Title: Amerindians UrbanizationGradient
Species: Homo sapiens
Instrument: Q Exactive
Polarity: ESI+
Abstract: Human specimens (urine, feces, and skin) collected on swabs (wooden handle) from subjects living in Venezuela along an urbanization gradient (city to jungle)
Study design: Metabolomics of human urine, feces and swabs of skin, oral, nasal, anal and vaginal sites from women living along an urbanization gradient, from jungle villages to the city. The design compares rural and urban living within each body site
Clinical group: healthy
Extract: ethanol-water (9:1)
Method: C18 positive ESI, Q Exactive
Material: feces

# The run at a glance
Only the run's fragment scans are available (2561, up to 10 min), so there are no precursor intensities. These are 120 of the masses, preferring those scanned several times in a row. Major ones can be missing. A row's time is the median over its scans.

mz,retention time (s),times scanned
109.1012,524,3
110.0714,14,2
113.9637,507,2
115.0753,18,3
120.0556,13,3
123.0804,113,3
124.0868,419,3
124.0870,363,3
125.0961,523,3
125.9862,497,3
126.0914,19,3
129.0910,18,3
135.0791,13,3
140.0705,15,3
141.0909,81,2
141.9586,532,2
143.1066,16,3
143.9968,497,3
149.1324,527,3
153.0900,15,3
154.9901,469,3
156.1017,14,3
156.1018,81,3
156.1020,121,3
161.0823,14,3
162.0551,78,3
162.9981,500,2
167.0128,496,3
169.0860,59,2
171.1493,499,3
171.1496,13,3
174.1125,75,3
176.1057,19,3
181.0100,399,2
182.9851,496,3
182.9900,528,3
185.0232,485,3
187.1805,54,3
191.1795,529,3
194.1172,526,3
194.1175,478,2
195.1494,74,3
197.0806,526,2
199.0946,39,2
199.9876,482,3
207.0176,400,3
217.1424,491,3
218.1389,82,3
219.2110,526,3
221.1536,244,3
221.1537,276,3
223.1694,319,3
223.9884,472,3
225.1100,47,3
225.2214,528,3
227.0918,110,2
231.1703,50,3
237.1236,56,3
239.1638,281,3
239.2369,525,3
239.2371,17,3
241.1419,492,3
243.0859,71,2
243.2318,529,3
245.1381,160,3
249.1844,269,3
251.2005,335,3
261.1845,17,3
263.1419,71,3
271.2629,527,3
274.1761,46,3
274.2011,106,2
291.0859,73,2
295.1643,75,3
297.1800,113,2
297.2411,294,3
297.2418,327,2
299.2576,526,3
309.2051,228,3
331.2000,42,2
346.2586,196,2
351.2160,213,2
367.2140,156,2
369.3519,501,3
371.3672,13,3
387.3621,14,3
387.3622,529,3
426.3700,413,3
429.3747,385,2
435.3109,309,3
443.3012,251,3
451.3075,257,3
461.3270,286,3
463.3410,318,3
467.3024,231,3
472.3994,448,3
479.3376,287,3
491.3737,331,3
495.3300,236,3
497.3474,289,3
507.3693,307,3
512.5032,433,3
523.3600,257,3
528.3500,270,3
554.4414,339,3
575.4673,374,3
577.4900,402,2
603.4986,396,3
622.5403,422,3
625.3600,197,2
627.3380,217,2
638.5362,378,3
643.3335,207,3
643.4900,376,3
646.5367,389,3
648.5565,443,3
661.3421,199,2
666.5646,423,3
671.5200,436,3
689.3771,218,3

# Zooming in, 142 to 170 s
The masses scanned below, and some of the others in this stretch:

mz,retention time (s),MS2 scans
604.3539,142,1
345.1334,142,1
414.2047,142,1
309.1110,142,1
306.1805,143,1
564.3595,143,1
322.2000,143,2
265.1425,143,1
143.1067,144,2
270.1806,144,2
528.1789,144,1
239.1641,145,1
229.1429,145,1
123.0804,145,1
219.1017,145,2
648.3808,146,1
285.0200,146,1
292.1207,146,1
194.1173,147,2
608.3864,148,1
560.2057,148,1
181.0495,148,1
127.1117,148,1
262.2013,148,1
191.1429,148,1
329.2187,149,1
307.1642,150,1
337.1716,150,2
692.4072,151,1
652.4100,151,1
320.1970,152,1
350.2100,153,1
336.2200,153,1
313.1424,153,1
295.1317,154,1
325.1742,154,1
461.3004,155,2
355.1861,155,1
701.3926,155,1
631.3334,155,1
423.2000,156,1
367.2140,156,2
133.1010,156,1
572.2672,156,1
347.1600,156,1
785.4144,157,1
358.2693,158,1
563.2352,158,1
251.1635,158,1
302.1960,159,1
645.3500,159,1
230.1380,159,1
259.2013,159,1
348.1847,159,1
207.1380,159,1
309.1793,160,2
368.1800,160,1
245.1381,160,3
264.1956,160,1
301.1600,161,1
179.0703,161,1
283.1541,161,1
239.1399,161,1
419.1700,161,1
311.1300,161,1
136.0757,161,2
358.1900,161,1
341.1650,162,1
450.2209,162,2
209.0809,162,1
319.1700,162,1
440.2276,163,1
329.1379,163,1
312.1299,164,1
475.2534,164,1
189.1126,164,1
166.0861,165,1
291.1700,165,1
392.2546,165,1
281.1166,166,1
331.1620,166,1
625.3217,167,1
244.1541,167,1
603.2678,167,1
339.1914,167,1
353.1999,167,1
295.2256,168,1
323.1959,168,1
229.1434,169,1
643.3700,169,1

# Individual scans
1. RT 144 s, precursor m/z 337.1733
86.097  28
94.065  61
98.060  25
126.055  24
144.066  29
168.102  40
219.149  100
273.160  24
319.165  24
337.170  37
Small ions: 144.066 C6H10NO3+, 94.065 C6H8N+, 86.097 C5H12N+. Commonly read as 86.097 (leucine or isoleucine immonium), though other structures fit.

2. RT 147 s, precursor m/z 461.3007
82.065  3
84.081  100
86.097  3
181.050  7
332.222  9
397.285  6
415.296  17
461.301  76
Tentative composition C26H41N2O5+. This scan alone may not settle the call.
Annotated peaks: 461.301: C26H41N2O5+ precursor; 415.296: C25H39N2O3+ loss of CH2O2; 397.285: C25H37N2O2+ loss of CH2O2 + H2O; 332.222: C20H30NO3+ loss of C6H11NO2; 181.050: C9H9O4+; 84.081: C5H10N+

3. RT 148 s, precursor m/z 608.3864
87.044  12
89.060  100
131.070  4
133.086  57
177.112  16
Tentative: HO-PEG13-OH (C26H54O14, [M+NH4]+), OCCOCCOCCOCCOCCOCCOCCOCCOCCOCCOCCOCCOCCO, or a close isomer.
Annotated peaks: 177.112: C8H17O4+; 89.060: C4H9O2+; 87.044: C4H7O2+

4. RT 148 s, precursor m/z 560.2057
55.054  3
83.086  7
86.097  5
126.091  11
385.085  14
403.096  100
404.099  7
Small ions: 86.097 C5H12N+, 83.086 C6H11+.

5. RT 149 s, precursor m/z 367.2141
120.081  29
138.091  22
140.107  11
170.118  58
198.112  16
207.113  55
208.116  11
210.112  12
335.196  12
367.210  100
Small ions: 120.081 C8H10N+. Commonly read as 120.081 (phenylalanine immonium), though other structures fit.

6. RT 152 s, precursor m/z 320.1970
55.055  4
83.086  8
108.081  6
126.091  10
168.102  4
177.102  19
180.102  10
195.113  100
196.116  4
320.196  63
Best formula C17H25N3O3 as [M+H]+; not identified further.
Annotated peaks: 320.196: C17H26N3O3+ precursor; 195.113: C10H15N2O2+ loss of C7H11NO; 180.102: C10H14NO2+ loss of C7H12N2O; 177.102: C10H13N2O+ loss of C7H13NO2; 168.102: C9H14NO2+ loss of C8H12N2O; 126.091: C7H12NO+ loss of C10H14N2O2; 108.081: C7H10N+; 83.086: C6H11+

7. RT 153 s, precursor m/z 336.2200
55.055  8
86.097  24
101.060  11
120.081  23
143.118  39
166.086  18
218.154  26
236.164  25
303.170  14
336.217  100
Small ions: 120.081 C8H10N+, 86.097 C5H12N+, 55.055 C4H7+. Commonly read as 120.081 (phenylalanine immonium), 86.097 (leucine or isoleucine immonium), though other structures fit.

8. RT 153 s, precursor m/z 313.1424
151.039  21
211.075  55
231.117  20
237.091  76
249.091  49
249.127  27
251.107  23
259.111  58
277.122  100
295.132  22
Likely formula C19H20O4 ([M+H]+, ion C19H21O4+).
Annotated peaks: 295.132: C19H19O3+ loss of H2O; 277.122: C19H17O2+ loss of 2 H2O; 259.111: C19H15O+ loss of 3 H2O; 251.107: C17H15O2+ loss of C2H6O2; 249.127: C18H17O+ loss of CH2O2 + H2O; 249.091: C17H13O2+; 237.091: C16H13O2+ loss of C3H8O2; 231.117: C18H15+; 211.075: C14H11O2+ loss of C5H10O2; 151.039: C8H7O3+ loss of C11H14O

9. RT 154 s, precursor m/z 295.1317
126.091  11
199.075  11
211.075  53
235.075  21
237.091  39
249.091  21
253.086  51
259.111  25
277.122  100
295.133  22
Appears at about the same time as scan 8, and the two masses fit one molecule, C19H20O4, as [M+H]+ there and [M+H-H2O]+ here. So this ion is probably C19H19O3+.
Annotated peaks: 295.133: C19H19O3+ precursor; 277.122: C19H17O2+ loss of H2O; 259.111: C19H15O+ loss of 2 H2O; 253.086: C16H13O3+ loss of C3H6; 249.091: C17H13O2+ loss of C2H6O; 237.091: C16H13O2+ loss of C3H6O; 235.075: C16H11O2+ loss of C3H8O; 211.075: C14H11O2+ loss of C5H8O; 199.075: C13H11O2+ loss of C6H8O
Ranked candidates for C19H18O3 [M+H]+: O=C1C=CCCc2ccc(O)c(c2)-c2cc(ccc2O)CC1 14%; O=C1C=CCCCc2ccc(O)c(c2)-c2cc(ccc2O)C1 7%; O=C1C=CCc2ccc(O)c(c2)-c2cc(ccc2O)CCC1 4%; something else 75%

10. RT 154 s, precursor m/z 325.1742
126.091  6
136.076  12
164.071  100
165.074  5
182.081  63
Candidate ion formulas, none certain: C16H25N2O5+, score 0.16.

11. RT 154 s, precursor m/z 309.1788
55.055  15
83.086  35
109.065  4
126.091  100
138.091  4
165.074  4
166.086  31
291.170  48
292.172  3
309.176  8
Candidate ion formulas, none certain: C16H25N2O4+, score 0.80; C14H26N2NaO4+, score 0.11. Top candidate: [M+H]+ of C16H24N2O4. If C16H25N2O4+: assigned ions: 291.170 C16H23N2O3+, 166.086 C9H12NO2+, 138.091 C8H12NO+, 126.091 C7H12NO+, 83.086 C6H11+, 55.055 C4H7+. Precursor loses H2O to 291.170.

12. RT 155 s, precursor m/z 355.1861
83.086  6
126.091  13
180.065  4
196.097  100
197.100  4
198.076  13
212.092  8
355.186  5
Tentative composition C20H28NaO4+. This ion alone may not settle the call. Some main peaks are unassigned, so the spectrum may be mixed.

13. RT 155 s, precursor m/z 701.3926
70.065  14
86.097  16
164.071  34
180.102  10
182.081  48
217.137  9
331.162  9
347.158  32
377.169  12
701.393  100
Small ions: 86.097 C5H12N+, 70.065 C4H8N+. Commonly read as 86.097 (leucine or isoleucine immonium), 70.065 (proline immonium), though other structures fit.

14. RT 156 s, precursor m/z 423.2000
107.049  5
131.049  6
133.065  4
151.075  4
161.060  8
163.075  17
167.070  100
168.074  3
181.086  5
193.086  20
Tentatively 5,5'-Dimethoxysecoisolariciresinol, COc1cc(CC(CO)C(CO)Cc2cc(OC)c(O)c(OC)c2)cc(OC)c1O (C22H30O8, [M+H]+).
Annotated peaks: 193.086: C11H13O3+; 181.086: C10H13O3+; 167.070: C9H11O3+; 163.075: C10H11O2+; 161.060: C10H9O2+; 151.075: C9H11O2+; 133.065: C9H9O+; 131.049: C9H7O+; 107.049: C7H7O+
Ranked candidates for C22H30O8 [M+H]+: 5,5'-Dimethoxysecoisolariciresinol, COc1cc(CC(CO)C(CO)Cc2cc(OC)c(O)c(OC)c2)cc(OC)c1O 56%; COc1cc(CC(O)C(O)CC(O)CCc2cc(OC)c(O)c(OC)c2)ccc1O 4%; something else 40%

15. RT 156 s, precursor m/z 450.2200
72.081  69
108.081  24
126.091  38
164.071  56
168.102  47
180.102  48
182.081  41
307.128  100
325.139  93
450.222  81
Candidate ion formulas, none certain: C23H30F2N3O4+, score 0.10. Small ions: 108.081 C7H10N+, 72.081 C4H10N+.

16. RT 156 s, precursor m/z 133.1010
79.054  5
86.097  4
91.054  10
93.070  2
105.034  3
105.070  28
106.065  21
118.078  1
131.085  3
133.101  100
Precursor loses C2H4 to 105.070, C3H6 to 91.054. Small ions: 131.085 C10H11+, 105.070 C8H9+, 93.070 C7H9+, 91.054 C7H7+, 79.054 C6H7+. Commonly read as 91.054 (benzyl or tropylium), though other structures fit.

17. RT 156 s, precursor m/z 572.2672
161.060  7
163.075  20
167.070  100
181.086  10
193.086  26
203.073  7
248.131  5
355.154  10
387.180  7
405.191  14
Tentatively Ssioriside, COc1cc(CC(CO)C(COC2OCC(O)C(O)C2O)Cc2cc(OC)c(O)c(OC)c2)cc(OC)c1O or a related isomer (C27H38O12, [M+NH4]+).
Annotated peaks: 405.191: C22H29O7+ loss of C5H13NO5; 193.086: C11H13O3+; 181.086: C10H13O3+; 167.070: C9H11O3+; 163.075: C10H11O2+; 161.060: C10H9O2+

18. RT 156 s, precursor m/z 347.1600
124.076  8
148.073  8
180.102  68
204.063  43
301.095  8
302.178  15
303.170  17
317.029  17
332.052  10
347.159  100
Precursor loses CO2 to 303.170.

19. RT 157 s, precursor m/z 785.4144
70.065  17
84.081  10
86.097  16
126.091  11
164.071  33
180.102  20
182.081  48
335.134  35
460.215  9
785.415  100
Small ions: 86.097 C5H12N+, 84.081 C5H10N+, 70.065 C4H8N+. Commonly read as 86.097 (leucine or isoleucine immonium), 84.081 (lysine or pipecolate immonium), 70.065 (proline immonium), though other structures fit.

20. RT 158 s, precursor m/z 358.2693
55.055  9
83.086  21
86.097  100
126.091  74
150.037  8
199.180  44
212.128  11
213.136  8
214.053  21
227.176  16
Tentatively Leu-Leu-Ile, CCC(C)C(NC(=O)C(CC(C)C)NC(=O)C(N)CC(C)C)C(=O)O or a related isomer (C18H35N3O4, [M+H]+).
Annotated peaks: 227.176: C12H23N2O2+ loss of C6H13NO2; 212.128: C11H18NO3+ loss of C7H18N2O; 199.180: C11H23N2O+ loss of C7H13NO3; 126.091: C7H12NO+; 86.097: C5H12N+; 83.086: C6H11+; 55.055: C4H7+

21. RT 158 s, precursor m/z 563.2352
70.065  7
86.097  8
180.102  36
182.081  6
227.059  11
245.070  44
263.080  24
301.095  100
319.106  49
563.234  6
C32H33F2N2O5+ fits the precursor's mass; [M+H]+ of C32H32F2N2O5. Structure not assigned.
Annotated peaks: 563.234: C32H33F2N2O5+ precursor; 263.080: C16H11N2O2+; 86.097: C5H12N+; 70.065: C4H8N+

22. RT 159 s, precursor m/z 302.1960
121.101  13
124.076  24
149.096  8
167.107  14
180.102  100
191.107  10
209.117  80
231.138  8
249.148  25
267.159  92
Composition C15H28NO5+; not identified further.
Annotated peaks: 267.159: C15H23O4+ loss of H2O + NH3; 249.148: C15H21O3+ loss of 2 H2O + NH3; 231.138: C15H19O2+; 209.117: C12H17O3+; 191.107: C12H15O2+; 167.107: C10H15O2+ loss of C5H13NO3; 149.096: C10H13O+

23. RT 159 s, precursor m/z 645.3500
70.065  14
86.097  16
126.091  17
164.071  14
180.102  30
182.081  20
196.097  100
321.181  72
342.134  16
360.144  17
Small ions: 86.097 C5H12N+, 70.065 C4H8N+. Commonly read as 86.097 (leucine or isoleucine immonium), though other structures fit.

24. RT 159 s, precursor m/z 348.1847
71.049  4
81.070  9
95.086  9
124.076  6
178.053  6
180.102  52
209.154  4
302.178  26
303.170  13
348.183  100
Candidate ion formulas, none certain: C16H30NO5S+, score 0.28. Small ions: 95.086 C7H11+, 81.070 C6H9+.

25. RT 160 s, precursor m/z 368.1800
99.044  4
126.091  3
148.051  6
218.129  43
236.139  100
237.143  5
Likely formula C17H25N3O6 ([M+H]+, ion C17H26N3O6+).
Annotated peaks: 236.139: C12H18N3O2+ loss of C5H8O4; 218.129: C12H16N3O+ loss of C5H10O5; 148.051: C7H6N3O+
Ranked candidates for C17H25N3O6 [M+H]+: CCCCCC(O)c1cnc2ccn(C3OC(CO)C(O)C3O)c(=O)n12 (in silico) 15%; something else 85%

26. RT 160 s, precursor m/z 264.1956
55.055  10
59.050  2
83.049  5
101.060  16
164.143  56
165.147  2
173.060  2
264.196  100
Composition C16H26NO2+; not identified further.
Annotated peaks: 264.196: C16H26NO2+ precursor; 164.143: C11H18N+ loss of C5H8O2; 101.060: C5H9O2+ loss of C11H17N; 83.049: C5H7O+ loss of C11H19NO; 55.055: C4H7+

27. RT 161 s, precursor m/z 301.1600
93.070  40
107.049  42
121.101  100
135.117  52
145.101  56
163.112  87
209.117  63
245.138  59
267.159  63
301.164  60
Small ions: 145.101 C11H13+, 93.070 C7H9+.

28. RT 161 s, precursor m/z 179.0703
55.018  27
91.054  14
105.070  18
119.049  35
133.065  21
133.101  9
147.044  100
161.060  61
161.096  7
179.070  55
C10H10O3, seen as [M+H]+. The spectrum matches Coniferyl aldehyde, c1(C=CC=O)ccc(O)c(OC)c1 (MSI level 2).
Annotated peaks: 179.070: C10H11O3+ precursor; 161.060: C10H9O2+ loss of H2O; 147.044: C9H7O2+ coumaroyl acylium; 133.065: C9H9O+ loss of CH2O2; 119.049: C8H7O+ loss of C2H4O2; 105.070: C8H9+ loss of C2H2O3; 91.054: C7H7+ benzyl/tropylium; 55.018: C3H3O+ loss of C7H8O2

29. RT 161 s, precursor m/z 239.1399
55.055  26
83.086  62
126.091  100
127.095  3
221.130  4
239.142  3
Composition C12H19N2O3+; not identified further.
Annotated peaks: 239.142: C12H19N2O3+ precursor; 126.091: C7H12NO+ loss of C5H7NO2; 83.086: C6H11+ loss of C6H8N2O3; 55.055: C4H7+ loss of C8H12N2O3

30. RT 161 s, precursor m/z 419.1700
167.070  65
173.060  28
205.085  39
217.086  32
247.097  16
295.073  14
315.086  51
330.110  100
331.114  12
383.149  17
[M+H]+ of C22H26O8; probably syringaresinol, COc1cc(C2OCC3C(c4cc(OC)c(O)c(OC)c4)OCC23)cc(OC)c1O or a near isomer.
Annotated peaks: 383.149: C22H23O6+ loss of 2 H2O; 330.110: C18H18O6+•; 315.086: C17H15O6+ loss of C5H12O2; 247.097: C14H15O4+ loss of C8H12O4; 217.086: C13H13O3+; 205.085: C12H13O3+; 173.060: C11H9O2+; 167.070: C9H11O3+
Ranked candidates for C22H26O8 [M+H]+: syringaresinol, COc1cc(C2OCC3C(c4cc(OC)c(O)c(OC)c4)OCC23)cc(OC)c1O 41%; something else 59%

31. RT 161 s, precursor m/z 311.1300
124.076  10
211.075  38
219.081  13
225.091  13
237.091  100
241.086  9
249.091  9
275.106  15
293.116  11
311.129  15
Likely formula C19H18O4 ([M+H]+, ion C19H19O4+).
Annotated peaks: 311.129: C19H19O4+ precursor; 293.116: C19H17O3+ loss of H2O; 275.106: C19H15O2+ loss of 2 H2O; 249.091: C17H13O2+ loss of C2H6O2; 241.086: C15H13O3+ loss of C4H6O; 237.091: C16H13O2+ loss of C3H6O2; 225.091: C15H13O2+ loss of C4H6O2; 219.081: C16H11O+ loss of C3H8O3; 211.075: C14H11O2+ loss of C5H8O2
Ranked candidates for C19H18O4 [M+H]+: O=C1CCc2ccc(O)c(c2)-c2cc(ccc2O)CCC2OC12 18%; O=C1C=CCCc2ccc(O)c(c2)-c2cc(ccc2O)CC1O 7%; O=C1Cc2ccc(O)c(c2)-c2cc(ccc2O)CCCC2OC12 5%; O=C1C=CC(O)Cc2ccc(O)c(c2)-c2cc(ccc2O)CC1 3%; something else 67%

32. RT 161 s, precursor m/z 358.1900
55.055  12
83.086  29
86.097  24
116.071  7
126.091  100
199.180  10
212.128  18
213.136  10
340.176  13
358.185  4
Small ions: 116.071 C5H10NO2+, 86.097 C5H12N+, 83.086 C6H11+, 55.055 C4H7+. Commonly read as 86.097 (leucine or isoleucine immonium), though other structures fit.

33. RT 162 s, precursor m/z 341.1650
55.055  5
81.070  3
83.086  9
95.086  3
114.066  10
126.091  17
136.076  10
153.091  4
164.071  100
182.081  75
Candidate ion formulas, none certain: C15H25N4O3S+, score 0.12. Small ions: 83.086 C6H11+.

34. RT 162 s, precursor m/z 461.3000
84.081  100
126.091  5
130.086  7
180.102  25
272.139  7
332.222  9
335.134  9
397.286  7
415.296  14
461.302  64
Candidate ion formulas, none certain: C26H41N2O5+, score 0.81. Top candidate: [M+H]+ of C26H40N2O5. If C26H41N2O5+: fragments: 415.296 C25H39N2O3+, 397.286 C25H37N2O2+, 332.222 C20H30NO3+, 180.102 C10H14NO2+, 130.086 C6H12NO2+, 126.091 C7H12NO+, 84.081 C5H10N+. Precursor loses CH2O2 to 415.296.

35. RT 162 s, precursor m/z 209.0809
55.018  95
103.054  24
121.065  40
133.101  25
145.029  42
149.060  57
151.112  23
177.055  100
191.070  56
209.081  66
Tentative: Sinapaldehyde (C11H12O4, [M+H]+), COc1cc(C=CC=O)cc(OC)c1O, or a close isomer.
Annotated peaks: 209.081: C11H13O4+ precursor; 191.070: C11H11O3+ loss of H2O; 177.055: C10H9O3+ loss of CH4O; 149.060: C9H9O2+ loss of C2H4O2; 145.029: C9H5O2+; 121.065: C8H9O+ loss of C3H4O3; 103.054: C8H7+ loss of C3H6O4; 55.018: C3H3O+ loss of C8H10O3

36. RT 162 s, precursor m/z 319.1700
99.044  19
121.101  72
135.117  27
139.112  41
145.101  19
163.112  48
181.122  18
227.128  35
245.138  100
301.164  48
Small ions: 145.101 C11H13+.

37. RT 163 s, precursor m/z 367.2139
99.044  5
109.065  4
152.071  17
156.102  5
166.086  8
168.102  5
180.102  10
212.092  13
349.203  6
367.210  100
Precursor loses H2O to 349.203.

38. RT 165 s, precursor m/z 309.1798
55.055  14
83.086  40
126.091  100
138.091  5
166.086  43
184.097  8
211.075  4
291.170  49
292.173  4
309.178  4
Tentative composition C16H25N2O4+. This scan alone may not settle the call.
Annotated peaks: 309.178: C16H25N2O4+ precursor; 291.170: C16H23N2O3+ loss of H2O; 184.097: C9H14NO3+ loss of C7H11NO; 166.086: C9H12NO2+ loss of C7H13NO2; 138.091: C8H12NO+ loss of C8H13NO3; 126.091: C7H12NO+ loss of C9H13NO3; 83.086: C6H11+; 55.055: C4H7+

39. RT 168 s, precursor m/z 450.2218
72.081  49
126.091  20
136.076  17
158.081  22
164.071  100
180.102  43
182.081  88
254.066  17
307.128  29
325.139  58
Tentative composition C22H32N3O7+. This scan alone may not settle the call.
Annotated peaks: 325.139: C15H21N2O6+ loss of C7H11NO; 307.128: C15H19N2O5+ loss of C7H13NO2; 254.066: C11H12NO6+ loss of C11H20N2O; 182.081: C9H12NO3+; 180.102: C10H14NO2+; 164.071: C9H10NO2+; 158.081: C7H12NO3+; 136.076: C8H10NO+; 126.091: C7H12NO+; 72.081: C4H10N+

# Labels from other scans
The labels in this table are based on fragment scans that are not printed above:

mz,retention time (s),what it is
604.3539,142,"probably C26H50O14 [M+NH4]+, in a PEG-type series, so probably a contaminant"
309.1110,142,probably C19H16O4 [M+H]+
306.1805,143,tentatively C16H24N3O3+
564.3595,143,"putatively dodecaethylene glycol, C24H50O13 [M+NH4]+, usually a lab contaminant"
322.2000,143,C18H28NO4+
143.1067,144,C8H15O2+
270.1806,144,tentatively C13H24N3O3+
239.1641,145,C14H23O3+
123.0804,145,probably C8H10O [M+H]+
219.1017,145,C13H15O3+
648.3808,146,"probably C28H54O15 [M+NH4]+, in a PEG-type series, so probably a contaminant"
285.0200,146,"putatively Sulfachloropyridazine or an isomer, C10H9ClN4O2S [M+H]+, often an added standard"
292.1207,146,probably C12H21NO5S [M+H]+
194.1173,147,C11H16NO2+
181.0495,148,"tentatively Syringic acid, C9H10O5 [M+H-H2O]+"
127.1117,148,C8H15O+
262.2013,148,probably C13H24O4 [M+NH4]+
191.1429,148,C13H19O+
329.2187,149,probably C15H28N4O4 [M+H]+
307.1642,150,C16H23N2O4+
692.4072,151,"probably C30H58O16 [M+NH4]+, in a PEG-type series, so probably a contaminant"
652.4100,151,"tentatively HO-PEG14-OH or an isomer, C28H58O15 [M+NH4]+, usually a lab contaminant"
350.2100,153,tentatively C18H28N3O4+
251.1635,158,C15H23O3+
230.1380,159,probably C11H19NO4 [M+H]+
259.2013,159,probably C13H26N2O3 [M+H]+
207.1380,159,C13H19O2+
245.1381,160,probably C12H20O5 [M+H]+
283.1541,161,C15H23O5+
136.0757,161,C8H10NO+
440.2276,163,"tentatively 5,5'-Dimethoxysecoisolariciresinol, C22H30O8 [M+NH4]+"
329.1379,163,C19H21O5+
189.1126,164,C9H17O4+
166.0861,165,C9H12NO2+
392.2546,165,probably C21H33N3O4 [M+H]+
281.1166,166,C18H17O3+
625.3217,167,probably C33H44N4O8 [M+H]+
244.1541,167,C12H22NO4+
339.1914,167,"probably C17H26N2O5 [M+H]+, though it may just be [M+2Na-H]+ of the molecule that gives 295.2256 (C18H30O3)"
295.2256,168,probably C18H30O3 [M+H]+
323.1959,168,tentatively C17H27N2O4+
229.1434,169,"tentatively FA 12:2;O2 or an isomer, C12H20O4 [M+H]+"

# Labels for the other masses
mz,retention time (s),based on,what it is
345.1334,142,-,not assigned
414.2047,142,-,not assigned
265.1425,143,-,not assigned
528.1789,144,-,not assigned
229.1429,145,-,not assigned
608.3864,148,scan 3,"tentatively HO-PEG13-OH or an isomer, C26H54O14 [M+NH4]+, usually a lab contaminant"
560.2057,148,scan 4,not assigned
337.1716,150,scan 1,not assigned
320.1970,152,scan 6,probably C17H25N3O3 [M+H]+
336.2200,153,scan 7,not assigned
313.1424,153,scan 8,probably C19H20O4 [M+H]+
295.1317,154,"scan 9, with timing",probably [M+H-H2O]+ of the molecule that gives 313.1424 (C19H20O4)
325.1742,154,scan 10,not assigned
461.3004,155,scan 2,tentatively C26H41N2O5+
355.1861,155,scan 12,tentatively C20H28NaO4+ (the spectrum may be mixed)
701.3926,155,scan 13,not assigned
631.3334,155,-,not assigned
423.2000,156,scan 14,"tentatively 5,5'-Dimethoxysecoisolariciresinol, C22H30O8 [M+H]+"
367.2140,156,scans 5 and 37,not assigned
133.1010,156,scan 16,not assigned
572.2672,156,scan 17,"tentatively Ssioriside or an isomer, C27H38O12 [M+NH4]+"
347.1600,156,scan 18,not assigned
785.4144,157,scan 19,not assigned
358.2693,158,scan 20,"tentatively Leu-Leu-Ile or an isomer, C18H35N3O4 [M+H]+"
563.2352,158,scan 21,probably C32H32F2N2O5 [M+H]+
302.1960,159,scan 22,C15H28NO5+
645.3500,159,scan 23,not assigned
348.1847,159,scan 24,not assigned
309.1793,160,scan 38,tentatively C16H25N2O4+
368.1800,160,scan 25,probably C17H25N3O6 [M+H]+
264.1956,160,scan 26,C16H26NO2+
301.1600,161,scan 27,not assigned
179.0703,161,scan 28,"putatively Coniferyl aldehyde, C10H10O3 [M+H]+"
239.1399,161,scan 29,C12H19N2O3+
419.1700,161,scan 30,"likely syringaresinol or an isomer, C22H26O8 [M+H]+"
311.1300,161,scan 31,probably C19H18O4 [M+H]+
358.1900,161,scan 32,not assigned
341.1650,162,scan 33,not assigned
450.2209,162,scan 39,tentatively C22H32N3O7+
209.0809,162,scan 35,"tentatively Sinapaldehyde or an isomer, C11H12O4 [M+H]+"
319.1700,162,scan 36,not assigned
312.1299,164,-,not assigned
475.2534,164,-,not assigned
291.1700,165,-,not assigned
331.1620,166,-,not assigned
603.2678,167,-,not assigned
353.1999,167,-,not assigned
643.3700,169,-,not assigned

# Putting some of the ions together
- At 153 s, 2 masses probably come from one molecule, C19H20O4: 313.1424 [M+H]+ and 295.1317 [M+H-H2O]+.